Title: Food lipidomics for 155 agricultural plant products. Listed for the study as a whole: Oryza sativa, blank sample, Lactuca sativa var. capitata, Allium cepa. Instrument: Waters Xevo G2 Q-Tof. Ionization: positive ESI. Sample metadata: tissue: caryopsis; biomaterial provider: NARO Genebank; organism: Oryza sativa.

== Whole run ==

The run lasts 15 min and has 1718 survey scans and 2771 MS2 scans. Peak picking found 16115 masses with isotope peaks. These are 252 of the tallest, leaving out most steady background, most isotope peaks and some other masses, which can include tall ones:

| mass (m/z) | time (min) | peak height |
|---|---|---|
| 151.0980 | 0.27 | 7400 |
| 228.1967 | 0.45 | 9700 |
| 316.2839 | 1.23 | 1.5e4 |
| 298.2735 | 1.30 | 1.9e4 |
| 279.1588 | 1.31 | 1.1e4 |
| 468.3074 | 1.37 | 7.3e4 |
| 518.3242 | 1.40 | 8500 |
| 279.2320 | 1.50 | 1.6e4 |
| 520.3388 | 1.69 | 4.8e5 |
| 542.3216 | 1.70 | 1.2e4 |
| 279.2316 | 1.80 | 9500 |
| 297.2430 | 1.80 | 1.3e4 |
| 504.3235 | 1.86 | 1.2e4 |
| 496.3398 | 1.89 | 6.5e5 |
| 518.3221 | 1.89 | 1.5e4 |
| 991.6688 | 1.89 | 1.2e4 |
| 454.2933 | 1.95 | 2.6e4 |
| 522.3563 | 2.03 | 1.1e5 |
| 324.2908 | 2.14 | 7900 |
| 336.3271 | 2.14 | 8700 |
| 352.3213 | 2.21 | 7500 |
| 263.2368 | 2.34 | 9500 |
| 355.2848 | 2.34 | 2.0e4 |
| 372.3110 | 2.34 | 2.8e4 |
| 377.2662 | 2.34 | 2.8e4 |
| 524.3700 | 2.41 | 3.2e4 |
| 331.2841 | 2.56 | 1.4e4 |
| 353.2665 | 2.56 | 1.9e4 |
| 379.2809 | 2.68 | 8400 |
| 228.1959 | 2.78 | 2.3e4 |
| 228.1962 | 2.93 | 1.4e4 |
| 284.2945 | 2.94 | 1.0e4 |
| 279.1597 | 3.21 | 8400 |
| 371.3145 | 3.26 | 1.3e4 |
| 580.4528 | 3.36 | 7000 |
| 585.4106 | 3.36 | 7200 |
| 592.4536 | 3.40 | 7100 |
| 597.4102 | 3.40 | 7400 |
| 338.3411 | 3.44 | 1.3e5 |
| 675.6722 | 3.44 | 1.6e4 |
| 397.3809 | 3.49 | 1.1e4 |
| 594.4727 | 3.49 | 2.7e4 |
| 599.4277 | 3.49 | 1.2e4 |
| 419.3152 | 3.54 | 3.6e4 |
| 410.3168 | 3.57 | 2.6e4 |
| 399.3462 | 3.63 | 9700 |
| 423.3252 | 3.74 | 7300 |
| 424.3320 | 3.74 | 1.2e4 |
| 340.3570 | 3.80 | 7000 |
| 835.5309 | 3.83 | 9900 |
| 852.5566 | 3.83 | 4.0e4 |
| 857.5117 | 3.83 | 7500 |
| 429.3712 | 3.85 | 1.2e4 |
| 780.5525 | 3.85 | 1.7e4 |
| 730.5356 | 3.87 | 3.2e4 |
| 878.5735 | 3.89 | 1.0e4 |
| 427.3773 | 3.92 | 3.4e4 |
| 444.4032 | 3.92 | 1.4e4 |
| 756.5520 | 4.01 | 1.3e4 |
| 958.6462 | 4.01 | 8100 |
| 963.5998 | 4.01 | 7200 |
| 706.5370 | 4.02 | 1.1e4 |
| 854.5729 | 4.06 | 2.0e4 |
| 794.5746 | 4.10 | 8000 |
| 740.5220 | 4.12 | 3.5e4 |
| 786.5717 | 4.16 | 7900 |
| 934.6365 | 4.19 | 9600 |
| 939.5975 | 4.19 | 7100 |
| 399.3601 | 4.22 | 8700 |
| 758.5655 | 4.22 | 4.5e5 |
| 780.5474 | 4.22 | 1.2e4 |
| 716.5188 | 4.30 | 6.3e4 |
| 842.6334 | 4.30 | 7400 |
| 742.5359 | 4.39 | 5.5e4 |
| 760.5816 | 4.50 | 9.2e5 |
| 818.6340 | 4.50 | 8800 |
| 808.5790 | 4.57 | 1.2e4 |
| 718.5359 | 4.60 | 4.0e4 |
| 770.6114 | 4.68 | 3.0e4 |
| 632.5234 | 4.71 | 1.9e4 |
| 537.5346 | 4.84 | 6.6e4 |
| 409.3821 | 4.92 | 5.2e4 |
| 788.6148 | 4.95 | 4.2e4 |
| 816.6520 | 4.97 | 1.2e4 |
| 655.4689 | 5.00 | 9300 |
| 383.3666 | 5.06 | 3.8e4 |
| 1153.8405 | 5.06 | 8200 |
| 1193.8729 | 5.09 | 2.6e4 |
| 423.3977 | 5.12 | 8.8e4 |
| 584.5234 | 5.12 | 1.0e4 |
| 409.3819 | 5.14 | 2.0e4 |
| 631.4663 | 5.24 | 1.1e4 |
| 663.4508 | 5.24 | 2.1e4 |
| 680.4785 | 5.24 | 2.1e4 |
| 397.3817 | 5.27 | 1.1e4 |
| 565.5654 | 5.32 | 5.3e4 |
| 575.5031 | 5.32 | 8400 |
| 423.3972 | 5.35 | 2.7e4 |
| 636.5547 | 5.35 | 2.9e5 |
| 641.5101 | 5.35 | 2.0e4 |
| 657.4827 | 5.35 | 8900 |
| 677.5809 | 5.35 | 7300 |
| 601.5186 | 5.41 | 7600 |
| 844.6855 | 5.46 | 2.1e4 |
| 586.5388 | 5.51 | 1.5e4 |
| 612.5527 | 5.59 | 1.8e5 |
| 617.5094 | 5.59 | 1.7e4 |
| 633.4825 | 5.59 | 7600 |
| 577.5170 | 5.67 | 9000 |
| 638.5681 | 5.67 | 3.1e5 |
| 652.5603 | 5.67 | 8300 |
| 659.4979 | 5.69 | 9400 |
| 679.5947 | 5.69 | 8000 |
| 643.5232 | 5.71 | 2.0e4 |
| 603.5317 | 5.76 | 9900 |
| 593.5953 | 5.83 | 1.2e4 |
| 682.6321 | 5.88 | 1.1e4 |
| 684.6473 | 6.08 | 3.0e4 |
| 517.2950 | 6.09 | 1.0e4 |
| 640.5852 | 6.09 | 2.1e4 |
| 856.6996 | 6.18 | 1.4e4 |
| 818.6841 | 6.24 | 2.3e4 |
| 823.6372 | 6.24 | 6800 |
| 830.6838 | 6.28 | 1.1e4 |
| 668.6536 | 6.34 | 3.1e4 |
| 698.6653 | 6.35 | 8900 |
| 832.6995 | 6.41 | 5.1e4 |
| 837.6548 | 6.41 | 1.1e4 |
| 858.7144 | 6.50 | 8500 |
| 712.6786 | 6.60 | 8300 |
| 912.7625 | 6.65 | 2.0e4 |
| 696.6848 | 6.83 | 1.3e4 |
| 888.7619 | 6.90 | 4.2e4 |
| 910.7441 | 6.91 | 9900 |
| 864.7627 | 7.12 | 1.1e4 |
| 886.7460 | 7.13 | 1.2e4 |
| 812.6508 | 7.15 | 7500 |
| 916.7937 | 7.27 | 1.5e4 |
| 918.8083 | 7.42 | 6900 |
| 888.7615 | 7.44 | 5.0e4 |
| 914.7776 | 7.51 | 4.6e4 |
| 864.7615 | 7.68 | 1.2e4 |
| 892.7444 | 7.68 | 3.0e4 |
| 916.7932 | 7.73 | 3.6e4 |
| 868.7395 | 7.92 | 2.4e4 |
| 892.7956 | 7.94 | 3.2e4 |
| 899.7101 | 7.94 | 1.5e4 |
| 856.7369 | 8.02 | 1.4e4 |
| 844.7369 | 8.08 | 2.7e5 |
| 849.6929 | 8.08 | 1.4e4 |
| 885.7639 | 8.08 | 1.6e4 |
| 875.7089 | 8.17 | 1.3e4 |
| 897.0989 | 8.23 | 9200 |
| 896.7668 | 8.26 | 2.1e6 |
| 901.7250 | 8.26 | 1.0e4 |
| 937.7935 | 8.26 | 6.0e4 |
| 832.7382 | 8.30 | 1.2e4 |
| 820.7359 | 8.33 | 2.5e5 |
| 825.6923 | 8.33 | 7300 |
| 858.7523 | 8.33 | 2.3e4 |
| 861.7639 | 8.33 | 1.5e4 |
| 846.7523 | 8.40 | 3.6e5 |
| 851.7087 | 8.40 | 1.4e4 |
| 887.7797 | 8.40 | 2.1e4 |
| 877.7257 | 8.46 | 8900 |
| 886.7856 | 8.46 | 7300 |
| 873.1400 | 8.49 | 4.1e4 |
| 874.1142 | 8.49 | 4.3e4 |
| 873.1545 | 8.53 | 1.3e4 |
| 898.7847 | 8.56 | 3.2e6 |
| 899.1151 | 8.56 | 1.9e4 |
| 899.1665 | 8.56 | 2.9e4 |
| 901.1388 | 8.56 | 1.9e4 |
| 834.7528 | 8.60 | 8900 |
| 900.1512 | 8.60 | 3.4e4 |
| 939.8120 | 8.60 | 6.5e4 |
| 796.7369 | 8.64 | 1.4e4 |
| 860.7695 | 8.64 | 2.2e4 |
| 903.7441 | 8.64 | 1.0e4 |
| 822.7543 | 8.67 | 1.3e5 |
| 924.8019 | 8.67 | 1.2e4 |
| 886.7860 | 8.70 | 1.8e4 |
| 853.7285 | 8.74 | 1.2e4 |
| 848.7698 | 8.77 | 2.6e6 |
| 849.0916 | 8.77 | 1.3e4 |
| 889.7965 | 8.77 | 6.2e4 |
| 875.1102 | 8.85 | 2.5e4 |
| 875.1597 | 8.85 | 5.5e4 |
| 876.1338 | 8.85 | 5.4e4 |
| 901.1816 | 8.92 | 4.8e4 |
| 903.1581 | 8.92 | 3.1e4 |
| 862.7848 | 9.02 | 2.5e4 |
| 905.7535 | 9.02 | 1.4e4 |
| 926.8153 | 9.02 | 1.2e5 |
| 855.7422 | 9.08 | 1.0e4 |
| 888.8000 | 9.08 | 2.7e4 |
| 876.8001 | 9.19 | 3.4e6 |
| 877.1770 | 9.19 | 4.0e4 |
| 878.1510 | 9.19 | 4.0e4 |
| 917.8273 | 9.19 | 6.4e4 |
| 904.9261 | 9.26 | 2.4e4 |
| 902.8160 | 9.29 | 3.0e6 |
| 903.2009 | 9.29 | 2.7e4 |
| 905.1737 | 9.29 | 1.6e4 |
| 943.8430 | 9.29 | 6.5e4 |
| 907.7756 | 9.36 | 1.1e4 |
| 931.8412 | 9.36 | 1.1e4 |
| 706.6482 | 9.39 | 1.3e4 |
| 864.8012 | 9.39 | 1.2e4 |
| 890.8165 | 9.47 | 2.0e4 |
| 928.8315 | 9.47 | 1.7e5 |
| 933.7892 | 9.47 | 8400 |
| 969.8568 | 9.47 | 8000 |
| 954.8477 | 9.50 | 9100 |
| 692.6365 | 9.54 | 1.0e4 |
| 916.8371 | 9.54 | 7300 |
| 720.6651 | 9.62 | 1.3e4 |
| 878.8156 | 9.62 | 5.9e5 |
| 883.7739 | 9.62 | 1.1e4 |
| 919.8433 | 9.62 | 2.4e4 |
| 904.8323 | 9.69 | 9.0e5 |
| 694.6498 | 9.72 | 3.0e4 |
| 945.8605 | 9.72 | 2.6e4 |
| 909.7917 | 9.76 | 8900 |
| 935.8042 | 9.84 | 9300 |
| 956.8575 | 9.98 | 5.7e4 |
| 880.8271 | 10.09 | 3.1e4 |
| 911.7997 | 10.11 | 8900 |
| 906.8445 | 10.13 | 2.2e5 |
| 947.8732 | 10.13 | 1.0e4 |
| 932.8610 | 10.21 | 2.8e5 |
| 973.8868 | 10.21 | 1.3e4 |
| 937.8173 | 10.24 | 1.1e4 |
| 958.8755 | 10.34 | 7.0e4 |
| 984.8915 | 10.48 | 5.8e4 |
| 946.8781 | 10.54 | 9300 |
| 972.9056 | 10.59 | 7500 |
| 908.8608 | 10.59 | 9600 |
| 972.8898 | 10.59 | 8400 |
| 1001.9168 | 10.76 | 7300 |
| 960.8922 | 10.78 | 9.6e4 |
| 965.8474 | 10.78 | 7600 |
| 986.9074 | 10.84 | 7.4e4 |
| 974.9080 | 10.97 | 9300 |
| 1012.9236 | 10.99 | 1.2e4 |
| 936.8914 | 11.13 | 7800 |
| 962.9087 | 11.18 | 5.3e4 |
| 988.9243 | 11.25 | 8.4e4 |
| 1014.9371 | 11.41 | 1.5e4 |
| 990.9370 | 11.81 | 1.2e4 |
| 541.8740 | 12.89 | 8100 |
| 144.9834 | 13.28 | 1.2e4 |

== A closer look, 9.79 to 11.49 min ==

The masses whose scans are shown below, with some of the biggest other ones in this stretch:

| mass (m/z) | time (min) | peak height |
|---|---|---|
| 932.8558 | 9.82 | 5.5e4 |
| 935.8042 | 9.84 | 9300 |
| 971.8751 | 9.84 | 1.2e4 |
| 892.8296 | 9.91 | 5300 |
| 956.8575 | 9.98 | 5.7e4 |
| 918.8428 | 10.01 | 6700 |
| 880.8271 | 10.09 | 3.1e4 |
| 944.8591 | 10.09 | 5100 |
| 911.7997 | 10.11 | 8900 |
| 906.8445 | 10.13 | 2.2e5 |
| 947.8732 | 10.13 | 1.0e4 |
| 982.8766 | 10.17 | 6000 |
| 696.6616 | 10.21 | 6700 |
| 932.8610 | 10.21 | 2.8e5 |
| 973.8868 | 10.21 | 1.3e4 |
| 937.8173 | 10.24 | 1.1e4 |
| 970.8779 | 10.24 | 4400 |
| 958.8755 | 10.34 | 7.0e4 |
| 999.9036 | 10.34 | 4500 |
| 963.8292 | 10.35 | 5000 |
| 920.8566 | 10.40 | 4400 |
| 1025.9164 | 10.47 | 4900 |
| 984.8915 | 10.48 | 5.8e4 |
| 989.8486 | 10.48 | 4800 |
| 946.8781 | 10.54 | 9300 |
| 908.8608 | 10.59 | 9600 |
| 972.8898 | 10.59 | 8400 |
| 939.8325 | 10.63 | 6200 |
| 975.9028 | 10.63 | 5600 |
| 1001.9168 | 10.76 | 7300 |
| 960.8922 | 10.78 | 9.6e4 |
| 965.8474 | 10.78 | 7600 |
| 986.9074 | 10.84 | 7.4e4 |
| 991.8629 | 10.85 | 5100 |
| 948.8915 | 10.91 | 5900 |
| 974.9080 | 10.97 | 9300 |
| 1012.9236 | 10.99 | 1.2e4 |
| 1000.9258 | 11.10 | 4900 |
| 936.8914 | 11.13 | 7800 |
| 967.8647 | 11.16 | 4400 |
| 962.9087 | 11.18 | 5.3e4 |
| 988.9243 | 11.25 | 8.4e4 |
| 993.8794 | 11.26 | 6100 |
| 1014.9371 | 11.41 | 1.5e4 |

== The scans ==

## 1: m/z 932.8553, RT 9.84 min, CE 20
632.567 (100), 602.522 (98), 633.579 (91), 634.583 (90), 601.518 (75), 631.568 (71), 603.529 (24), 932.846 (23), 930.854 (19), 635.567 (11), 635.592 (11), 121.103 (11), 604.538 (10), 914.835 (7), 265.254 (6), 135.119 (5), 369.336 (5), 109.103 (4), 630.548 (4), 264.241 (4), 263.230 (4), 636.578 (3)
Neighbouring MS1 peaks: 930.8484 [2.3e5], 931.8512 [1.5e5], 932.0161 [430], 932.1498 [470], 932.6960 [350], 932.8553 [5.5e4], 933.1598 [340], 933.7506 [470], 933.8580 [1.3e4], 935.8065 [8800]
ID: Composition C59H112NO6+; not identified further. The selected precursor is its M+2 isotope peak.

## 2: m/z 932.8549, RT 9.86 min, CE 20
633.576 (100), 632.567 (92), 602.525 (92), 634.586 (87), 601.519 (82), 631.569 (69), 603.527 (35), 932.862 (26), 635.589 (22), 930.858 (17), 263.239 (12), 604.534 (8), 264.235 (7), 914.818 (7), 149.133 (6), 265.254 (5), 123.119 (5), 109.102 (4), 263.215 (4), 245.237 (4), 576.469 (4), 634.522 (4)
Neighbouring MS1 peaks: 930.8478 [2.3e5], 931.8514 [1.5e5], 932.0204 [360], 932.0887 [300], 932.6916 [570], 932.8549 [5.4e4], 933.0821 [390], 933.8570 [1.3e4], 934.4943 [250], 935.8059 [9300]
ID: Composition C59H112NO6+; not identified further. Class: Glycerolipids. The selected precursor is its M+2 isotope peak.

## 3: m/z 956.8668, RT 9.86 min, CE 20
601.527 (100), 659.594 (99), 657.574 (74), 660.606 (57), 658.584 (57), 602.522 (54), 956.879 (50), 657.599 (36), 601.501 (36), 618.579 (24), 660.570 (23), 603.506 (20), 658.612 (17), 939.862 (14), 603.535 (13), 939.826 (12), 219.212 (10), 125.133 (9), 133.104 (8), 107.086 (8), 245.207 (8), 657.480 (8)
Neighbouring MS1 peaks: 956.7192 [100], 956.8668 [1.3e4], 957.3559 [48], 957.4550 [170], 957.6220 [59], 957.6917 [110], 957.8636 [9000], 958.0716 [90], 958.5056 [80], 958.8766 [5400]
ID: Composition C61H114NO6+; not identified further. Class: Glycerolipids.
Peaks: 939.862 C61H113NO5+• | 660.606 C43H80O4+• | 660.570 C42H76O5+• | 659.594 C43H79O4+ | 658.612 C43H80NO3+ | 657.599 C40H81O6+ | 657.574 C42H75NO4+• | 618.579 C40H76NO3+ | 603.535 C39H71O4+ | 219.212 C16H27+ | 125.133 C9H17+ | 107.086 C8H11+

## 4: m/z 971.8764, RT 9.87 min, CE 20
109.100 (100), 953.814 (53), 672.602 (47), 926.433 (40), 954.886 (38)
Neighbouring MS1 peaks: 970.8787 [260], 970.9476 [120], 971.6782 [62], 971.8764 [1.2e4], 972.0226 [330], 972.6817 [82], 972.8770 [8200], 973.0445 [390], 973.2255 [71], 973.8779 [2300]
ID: Ion formula probably C61H115N2O6+. This ion alone may not settle the call.
Peaks: 109.100 C8H13+

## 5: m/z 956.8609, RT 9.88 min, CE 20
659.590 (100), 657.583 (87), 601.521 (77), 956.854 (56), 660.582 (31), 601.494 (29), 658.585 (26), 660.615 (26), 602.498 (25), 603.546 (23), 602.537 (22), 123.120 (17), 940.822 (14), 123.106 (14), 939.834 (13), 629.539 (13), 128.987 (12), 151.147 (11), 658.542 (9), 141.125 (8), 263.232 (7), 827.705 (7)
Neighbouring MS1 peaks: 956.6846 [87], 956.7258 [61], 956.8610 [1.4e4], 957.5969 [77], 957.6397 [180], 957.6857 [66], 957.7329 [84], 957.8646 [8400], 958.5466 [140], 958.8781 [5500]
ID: Precursor loses NH3 to 939.834. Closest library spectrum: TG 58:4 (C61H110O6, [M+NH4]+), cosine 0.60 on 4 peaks; too weak to name it.

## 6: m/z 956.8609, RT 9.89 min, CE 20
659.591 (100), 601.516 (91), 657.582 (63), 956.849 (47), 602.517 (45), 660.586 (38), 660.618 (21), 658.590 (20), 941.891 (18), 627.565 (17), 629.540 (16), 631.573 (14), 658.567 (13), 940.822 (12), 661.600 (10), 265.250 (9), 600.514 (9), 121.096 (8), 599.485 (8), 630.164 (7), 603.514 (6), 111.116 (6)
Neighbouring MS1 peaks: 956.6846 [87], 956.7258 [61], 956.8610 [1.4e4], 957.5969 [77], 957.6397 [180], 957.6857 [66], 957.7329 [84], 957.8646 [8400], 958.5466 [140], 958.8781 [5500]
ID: Composition C61H114NO6+; not identified further. Class: Glycerolipids.
Peaks: 660.618 C39H82NO6+ | 658.590 C43H78O4+• | 657.582 C43H77O4+ | 629.540 C40H71NO4+• | 601.516 C39H69O4+ | 111.116 C8H15+

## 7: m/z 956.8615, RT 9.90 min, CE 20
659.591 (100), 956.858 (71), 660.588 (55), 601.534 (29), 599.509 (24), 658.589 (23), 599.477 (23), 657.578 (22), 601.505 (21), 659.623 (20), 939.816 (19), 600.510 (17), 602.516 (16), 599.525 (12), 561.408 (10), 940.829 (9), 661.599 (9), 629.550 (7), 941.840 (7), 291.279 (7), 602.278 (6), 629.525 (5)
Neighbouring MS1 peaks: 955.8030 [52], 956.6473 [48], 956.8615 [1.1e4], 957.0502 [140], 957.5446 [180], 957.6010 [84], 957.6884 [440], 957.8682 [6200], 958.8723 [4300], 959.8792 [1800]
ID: Composition C61H114NO6+; not identified further. Class: Glycerolipids.
Peaks: 956.858 C61H114NO6+ (precursor) | 940.829 C60H110NO6+ loss of CH4 | 660.588 C42H78NO4+ | 658.589 C43H78O4+• | 657.578 C43H77O4+ | 629.550 C41H73O4+ | 602.516 C38H68NO4+ | 601.505 C38H67NO4+• | 600.510 C39H68O4+• | 599.525 C36H71O6+

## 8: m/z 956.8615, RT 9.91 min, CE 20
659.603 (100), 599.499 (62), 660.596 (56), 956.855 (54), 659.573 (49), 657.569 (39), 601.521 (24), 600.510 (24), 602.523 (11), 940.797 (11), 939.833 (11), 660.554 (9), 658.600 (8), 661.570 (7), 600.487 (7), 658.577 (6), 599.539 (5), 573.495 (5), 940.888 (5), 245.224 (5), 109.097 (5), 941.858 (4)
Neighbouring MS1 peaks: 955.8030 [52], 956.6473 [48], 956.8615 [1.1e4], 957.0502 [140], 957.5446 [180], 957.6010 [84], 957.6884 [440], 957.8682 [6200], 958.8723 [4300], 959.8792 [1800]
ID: Level 4: C61H114NO6+.
Peaks: 956.855 C61H114NO6+ (precursor) | 939.833 C61H111O6+ loss of NH3 | 660.596 C42H78NO4+ | 660.554 C41H74NO5+ | 658.600 C39H80NO6+ | 658.577 C42H76NO4+ | 657.569 C42H75NO4+• | 601.521 C39H69O4+ | 600.510 C39H68O4+• | 599.539 C40H71O3+ | 599.499 C39H67O4+

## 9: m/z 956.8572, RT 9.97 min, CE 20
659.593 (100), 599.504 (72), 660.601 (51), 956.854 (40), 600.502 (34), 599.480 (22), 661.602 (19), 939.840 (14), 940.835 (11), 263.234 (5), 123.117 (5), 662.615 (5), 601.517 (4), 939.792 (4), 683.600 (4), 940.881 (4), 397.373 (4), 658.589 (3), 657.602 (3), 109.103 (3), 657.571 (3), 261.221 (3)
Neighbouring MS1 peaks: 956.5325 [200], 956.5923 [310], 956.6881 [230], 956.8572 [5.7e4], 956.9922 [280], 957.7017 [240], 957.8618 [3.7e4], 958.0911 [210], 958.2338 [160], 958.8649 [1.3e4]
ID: Composition C61H114NO6+; not identified further. Class: Glycerolipids.
Peaks: 956.854 C61H114NO6+ (precursor) | 940.835 C60H110NO6+ loss of CH4 | 939.840 C61H111O6+ loss of NH3 | 660.601 C43H80O4+• | 659.593 C43H79O4+ | 601.517 C39H69O4+ | 600.502 C38H66NO4+ | 599.504 C39H67O4+ | 123.117 C9H15+

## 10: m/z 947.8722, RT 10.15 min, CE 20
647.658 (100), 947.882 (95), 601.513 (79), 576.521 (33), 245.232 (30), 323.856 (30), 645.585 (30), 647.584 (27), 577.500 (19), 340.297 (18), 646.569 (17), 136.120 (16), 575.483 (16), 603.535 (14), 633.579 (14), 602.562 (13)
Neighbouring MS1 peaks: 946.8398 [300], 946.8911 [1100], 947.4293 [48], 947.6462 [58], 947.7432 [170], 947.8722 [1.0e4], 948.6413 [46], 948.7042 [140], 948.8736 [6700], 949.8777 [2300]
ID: Composition C59H115N2O6+; not identified further. This ion alone may not settle the call.
Peaks: 947.882 C59H115N2O6+ (precursor) | 647.584 C41H77NO4+• | 646.569 C40H74N2O4+• | 645.585 C42H77O4+ | 601.513 C34H69N2O6+ | 576.521 C33H70NO6+

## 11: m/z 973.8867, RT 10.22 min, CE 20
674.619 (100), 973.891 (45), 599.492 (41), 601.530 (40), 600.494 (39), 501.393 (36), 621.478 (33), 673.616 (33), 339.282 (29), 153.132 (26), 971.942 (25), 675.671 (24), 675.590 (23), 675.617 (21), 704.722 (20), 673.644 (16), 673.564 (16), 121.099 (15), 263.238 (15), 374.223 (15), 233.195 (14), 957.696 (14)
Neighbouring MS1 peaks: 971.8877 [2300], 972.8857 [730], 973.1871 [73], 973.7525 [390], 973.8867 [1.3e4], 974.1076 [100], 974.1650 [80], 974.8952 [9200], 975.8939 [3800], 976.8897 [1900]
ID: Composition C61H117N2O6+; not identified further. This ion alone may not settle the call.
Peaks: 973.891 C61H117N2O6+ (precursor) | 704.722 C51H92+• | 675.671 C44H87N2O2+ | 675.617 C43H81NO4+• | 675.590 C43H79O5+ | 673.616 C44H81O4+ | 673.564 C42H75NO5+• | 601.530 C38H69N2O3+ | 339.282 C23H35N2+ | 263.238 C18H31O+

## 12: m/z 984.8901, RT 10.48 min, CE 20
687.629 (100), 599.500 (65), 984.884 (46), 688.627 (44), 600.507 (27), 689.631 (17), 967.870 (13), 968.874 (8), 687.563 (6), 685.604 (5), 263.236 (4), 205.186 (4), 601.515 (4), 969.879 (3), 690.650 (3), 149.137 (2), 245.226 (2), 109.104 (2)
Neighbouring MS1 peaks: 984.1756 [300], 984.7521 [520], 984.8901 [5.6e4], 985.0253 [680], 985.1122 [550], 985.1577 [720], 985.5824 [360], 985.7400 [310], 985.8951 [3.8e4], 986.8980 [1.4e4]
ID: Composition C63H118NO6+; not identified further. Class: Glycerolipids.
Peaks: 967.870 C63H115O6+ loss of NH3 | 688.627 C44H82NO4+ | 687.629 C45H83O4+ | 599.500 C39H67O4+ | 263.236 C18H31O+

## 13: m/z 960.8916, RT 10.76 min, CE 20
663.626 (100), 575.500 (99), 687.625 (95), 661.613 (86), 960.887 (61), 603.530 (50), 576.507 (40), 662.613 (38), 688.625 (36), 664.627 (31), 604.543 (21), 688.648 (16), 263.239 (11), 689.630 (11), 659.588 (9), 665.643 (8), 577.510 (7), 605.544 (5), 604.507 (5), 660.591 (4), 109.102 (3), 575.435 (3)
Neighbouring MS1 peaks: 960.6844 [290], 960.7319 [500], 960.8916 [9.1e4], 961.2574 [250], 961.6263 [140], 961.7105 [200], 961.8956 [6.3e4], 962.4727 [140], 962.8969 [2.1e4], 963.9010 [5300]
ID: Level 4: C61H118NO6+.
Peaks: 960.887 C61H118NO6+ (precursor) | 688.648 C41H86NO6+ | 687.625 C45H83O4+ | 665.643 C43H85O4+ | 663.626 C43H83O4+ | 662.613 C42H80NO4+ | 661.613 C43H81O4+ | 604.543 C39H72O4+• | 576.507 C37H68O4+• | 575.500 C37H67O4+ | 263.239 C18H31O+

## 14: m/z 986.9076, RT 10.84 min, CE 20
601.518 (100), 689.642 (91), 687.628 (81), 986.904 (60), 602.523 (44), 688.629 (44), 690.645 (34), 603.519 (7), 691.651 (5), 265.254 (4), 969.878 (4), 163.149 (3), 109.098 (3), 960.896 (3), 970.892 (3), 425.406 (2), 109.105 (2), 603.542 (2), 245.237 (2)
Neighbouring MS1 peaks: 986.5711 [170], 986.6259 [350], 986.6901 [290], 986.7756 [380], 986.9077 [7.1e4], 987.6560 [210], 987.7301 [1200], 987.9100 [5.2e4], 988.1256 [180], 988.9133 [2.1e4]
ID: Composition C63H120NO6+; not identified further. Class: Glycerolipids.
Peaks: 986.904 C63H120NO6+ (precursor) | 689.642 C45H85O4+ | 688.629 C44H82NO4+ | 687.628 C45H83O4+ | 601.518 C39H69O4+

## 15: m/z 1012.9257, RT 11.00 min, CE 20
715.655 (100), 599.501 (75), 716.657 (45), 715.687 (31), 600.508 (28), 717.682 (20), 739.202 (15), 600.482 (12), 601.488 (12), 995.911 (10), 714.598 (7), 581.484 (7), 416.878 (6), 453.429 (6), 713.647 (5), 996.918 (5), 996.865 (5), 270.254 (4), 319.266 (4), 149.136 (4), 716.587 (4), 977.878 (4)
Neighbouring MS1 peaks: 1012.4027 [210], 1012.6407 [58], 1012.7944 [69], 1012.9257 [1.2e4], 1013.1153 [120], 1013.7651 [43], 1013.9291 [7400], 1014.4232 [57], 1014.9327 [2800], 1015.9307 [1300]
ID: Composition C65H122NO6+; not identified further. Class: Glycerolipids.
Peaks: 716.587 C44H78NO6+ | 715.687 C44H91O6+ | 715.655 C47H87O4+ | 713.647 C47H85O4+ | 600.508 C39H68O4+• | 599.501 C39H67O4+ | 453.429 C29H57O3+ | 319.266 C21H35O2+

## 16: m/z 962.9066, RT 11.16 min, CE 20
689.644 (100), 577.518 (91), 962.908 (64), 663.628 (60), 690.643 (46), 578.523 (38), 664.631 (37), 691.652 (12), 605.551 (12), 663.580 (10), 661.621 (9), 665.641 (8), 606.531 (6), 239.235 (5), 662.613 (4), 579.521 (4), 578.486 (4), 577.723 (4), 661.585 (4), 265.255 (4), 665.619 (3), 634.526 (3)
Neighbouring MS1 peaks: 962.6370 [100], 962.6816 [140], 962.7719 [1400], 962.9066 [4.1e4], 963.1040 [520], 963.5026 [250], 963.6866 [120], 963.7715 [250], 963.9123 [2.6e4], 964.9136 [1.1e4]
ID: Composition C61H120NO6+; not identified further. Class: Glycerolipids.
Peaks: 962.908 C61H120NO6+ (precursor) | 690.643 C44H84NO4+ | 689.644 C45H85O4+ | 665.641 C43H85O4+ | 663.628 C43H83O4+ | 662.613 C42H80NO4+ | 605.551 C39H73O4+ | 577.518 C37H69O4+

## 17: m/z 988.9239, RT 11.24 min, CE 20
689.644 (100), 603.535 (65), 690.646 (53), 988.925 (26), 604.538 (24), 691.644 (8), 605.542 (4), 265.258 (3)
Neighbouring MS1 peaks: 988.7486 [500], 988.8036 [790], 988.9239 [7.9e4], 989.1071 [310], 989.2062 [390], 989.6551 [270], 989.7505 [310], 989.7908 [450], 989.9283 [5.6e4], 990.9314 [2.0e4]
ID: Level 3: TG 60:2 | C63H118O6 | [M+NH4]+. Only the total of carbons and double bonds is known.
Peaks: 988.925 C63H122NO6+ (precursor) | 689.644 C45H85O4+ | 603.535 C39H71O4+

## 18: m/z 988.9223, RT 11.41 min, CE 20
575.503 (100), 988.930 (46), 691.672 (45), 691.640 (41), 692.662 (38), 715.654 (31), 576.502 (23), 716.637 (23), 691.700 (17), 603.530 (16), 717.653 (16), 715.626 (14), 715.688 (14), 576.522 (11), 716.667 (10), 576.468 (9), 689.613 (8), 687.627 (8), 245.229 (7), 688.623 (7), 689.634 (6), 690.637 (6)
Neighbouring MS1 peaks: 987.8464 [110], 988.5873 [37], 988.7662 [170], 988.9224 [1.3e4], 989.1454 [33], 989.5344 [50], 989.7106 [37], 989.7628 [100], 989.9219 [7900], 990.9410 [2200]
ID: Composition C63H122NO6+; not identified further.

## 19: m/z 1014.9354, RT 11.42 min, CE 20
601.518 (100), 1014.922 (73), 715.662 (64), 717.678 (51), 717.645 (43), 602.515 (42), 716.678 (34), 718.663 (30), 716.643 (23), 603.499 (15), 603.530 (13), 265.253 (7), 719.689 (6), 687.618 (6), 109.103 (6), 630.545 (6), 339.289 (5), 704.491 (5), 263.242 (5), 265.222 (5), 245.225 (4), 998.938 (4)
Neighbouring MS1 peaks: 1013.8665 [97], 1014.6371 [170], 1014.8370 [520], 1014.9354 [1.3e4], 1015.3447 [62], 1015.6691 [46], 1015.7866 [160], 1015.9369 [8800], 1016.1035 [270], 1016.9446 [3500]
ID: Composition C65H124NO6+; not identified further. Class: Glycerolipids. This scan alone may not settle the call.
Peaks: 719.689 C47H91O4+ | 717.678 C47H89O4+ | 716.678 C43H90NO6+ | 715.662 C47H87O4+ | 630.545 C40H72NO4+ | 603.499 C38H67O5+ | 602.515 C38H68NO4+ | 601.518 C39H69O4+ | 339.289 C21H39O3+ | 265.253 C18H33O+ | 245.225 C18H29+

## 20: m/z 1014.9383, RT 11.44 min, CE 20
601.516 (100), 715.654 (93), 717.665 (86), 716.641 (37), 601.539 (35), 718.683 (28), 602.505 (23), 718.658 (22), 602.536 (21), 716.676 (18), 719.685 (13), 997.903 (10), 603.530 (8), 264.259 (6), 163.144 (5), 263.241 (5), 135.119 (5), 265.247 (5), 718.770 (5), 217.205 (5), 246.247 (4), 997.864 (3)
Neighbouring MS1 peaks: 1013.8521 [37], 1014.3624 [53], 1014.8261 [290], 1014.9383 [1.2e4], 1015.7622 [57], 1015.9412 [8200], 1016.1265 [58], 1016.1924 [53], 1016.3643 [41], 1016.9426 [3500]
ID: Composition C65H124NO6+; not identified further. Class: Glycerolipids. This scan alone may not settle the call.
Peaks: 717.665 C46H87NO4+• | 716.676 C43H90NO6+ | 602.536 C35H72NO6+ | 601.539 C36H73O6+ | 601.516 C39H69O4+

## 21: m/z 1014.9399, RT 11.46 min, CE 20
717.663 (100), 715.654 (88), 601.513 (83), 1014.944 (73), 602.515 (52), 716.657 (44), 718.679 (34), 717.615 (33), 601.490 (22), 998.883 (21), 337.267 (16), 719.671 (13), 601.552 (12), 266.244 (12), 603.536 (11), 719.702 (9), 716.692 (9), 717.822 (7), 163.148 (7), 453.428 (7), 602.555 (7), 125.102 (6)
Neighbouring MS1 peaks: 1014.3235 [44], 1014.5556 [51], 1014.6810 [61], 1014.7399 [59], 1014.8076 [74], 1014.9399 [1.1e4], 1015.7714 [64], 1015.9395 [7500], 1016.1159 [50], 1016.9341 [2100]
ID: Composition C65H124NO6+; not identified further.

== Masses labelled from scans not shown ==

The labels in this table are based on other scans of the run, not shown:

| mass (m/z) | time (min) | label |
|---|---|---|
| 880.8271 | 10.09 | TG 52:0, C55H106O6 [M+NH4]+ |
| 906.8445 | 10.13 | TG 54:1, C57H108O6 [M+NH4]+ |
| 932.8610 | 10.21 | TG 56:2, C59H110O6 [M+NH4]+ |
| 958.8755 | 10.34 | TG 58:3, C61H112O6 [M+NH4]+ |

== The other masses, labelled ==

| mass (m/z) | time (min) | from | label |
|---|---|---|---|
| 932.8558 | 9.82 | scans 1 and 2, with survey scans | probably an isotope peak of 930.8480 |
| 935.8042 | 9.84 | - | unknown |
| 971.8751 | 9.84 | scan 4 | tentatively C61H115N2O6+ |
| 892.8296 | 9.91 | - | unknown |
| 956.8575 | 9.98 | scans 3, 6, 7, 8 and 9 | C61H114NO6+ |
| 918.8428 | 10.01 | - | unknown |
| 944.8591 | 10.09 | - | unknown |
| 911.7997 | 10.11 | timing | probably [M+Na]+ of the molecule that gives 906.8445 (TG 54:1) |
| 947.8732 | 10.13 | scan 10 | probably C59H115N2O6+ |
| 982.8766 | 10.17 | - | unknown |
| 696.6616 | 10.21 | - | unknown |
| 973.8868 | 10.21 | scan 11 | probably C61H117N2O6+ |
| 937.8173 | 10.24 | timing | probably [M+Na]+ of the molecule that gives 932.8610 (TG 56:2) |
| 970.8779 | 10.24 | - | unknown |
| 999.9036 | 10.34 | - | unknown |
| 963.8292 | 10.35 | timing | probably [M+Na]+ of the molecule that gives 958.8755 (TG 58:3) |
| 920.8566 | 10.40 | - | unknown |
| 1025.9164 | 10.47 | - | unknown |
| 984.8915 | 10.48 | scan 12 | C63H118NO6+ |
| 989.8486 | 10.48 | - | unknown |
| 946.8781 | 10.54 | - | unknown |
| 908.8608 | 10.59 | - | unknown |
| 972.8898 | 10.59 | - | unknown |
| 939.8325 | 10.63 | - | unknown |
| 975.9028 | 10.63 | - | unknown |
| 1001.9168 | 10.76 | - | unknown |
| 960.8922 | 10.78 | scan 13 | C61H118NO6+ |
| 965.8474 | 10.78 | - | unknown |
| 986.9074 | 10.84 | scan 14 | C63H120NO6+ |
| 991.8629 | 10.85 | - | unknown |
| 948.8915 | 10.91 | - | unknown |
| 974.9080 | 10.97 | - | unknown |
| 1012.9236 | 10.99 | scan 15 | C65H122NO6+ |
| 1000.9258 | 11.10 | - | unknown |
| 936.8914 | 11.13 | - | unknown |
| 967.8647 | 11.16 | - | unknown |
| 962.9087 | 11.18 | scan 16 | C61H120NO6+ |
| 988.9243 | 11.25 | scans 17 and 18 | TG 60:2, C63H118O6 [M+NH4]+ |
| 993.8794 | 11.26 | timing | probably [M+Na]+ of the molecule that gives 988.9243 (TG 60:2) |
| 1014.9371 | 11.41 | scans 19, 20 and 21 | probably C65H124NO6+ |

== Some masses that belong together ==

- At 10.13 min, 2 masses probably come from one molecule, TG 54:1 (C57H108O6): 906.8445 [M+NH4]+ and 911.7997 [M+Na]+.
- At 10.21 min, 2 masses probably come from one molecule, TG 56:2 (C59H110O6): 932.8610 [M+NH4]+ and 937.8173 [M+Na]+.
- At 10.34 min, 2 masses probably come from one molecule, TG 58:3 (C61H112O6): 958.8755 [M+NH4]+ and 963.8292 [M+Na]+.
- At 11.25 min, 2 masses probably come from one molecule, TG 60:2 (C63H118O6): 988.9243 [M+NH4]+ and 993.8794 [M+Na]+.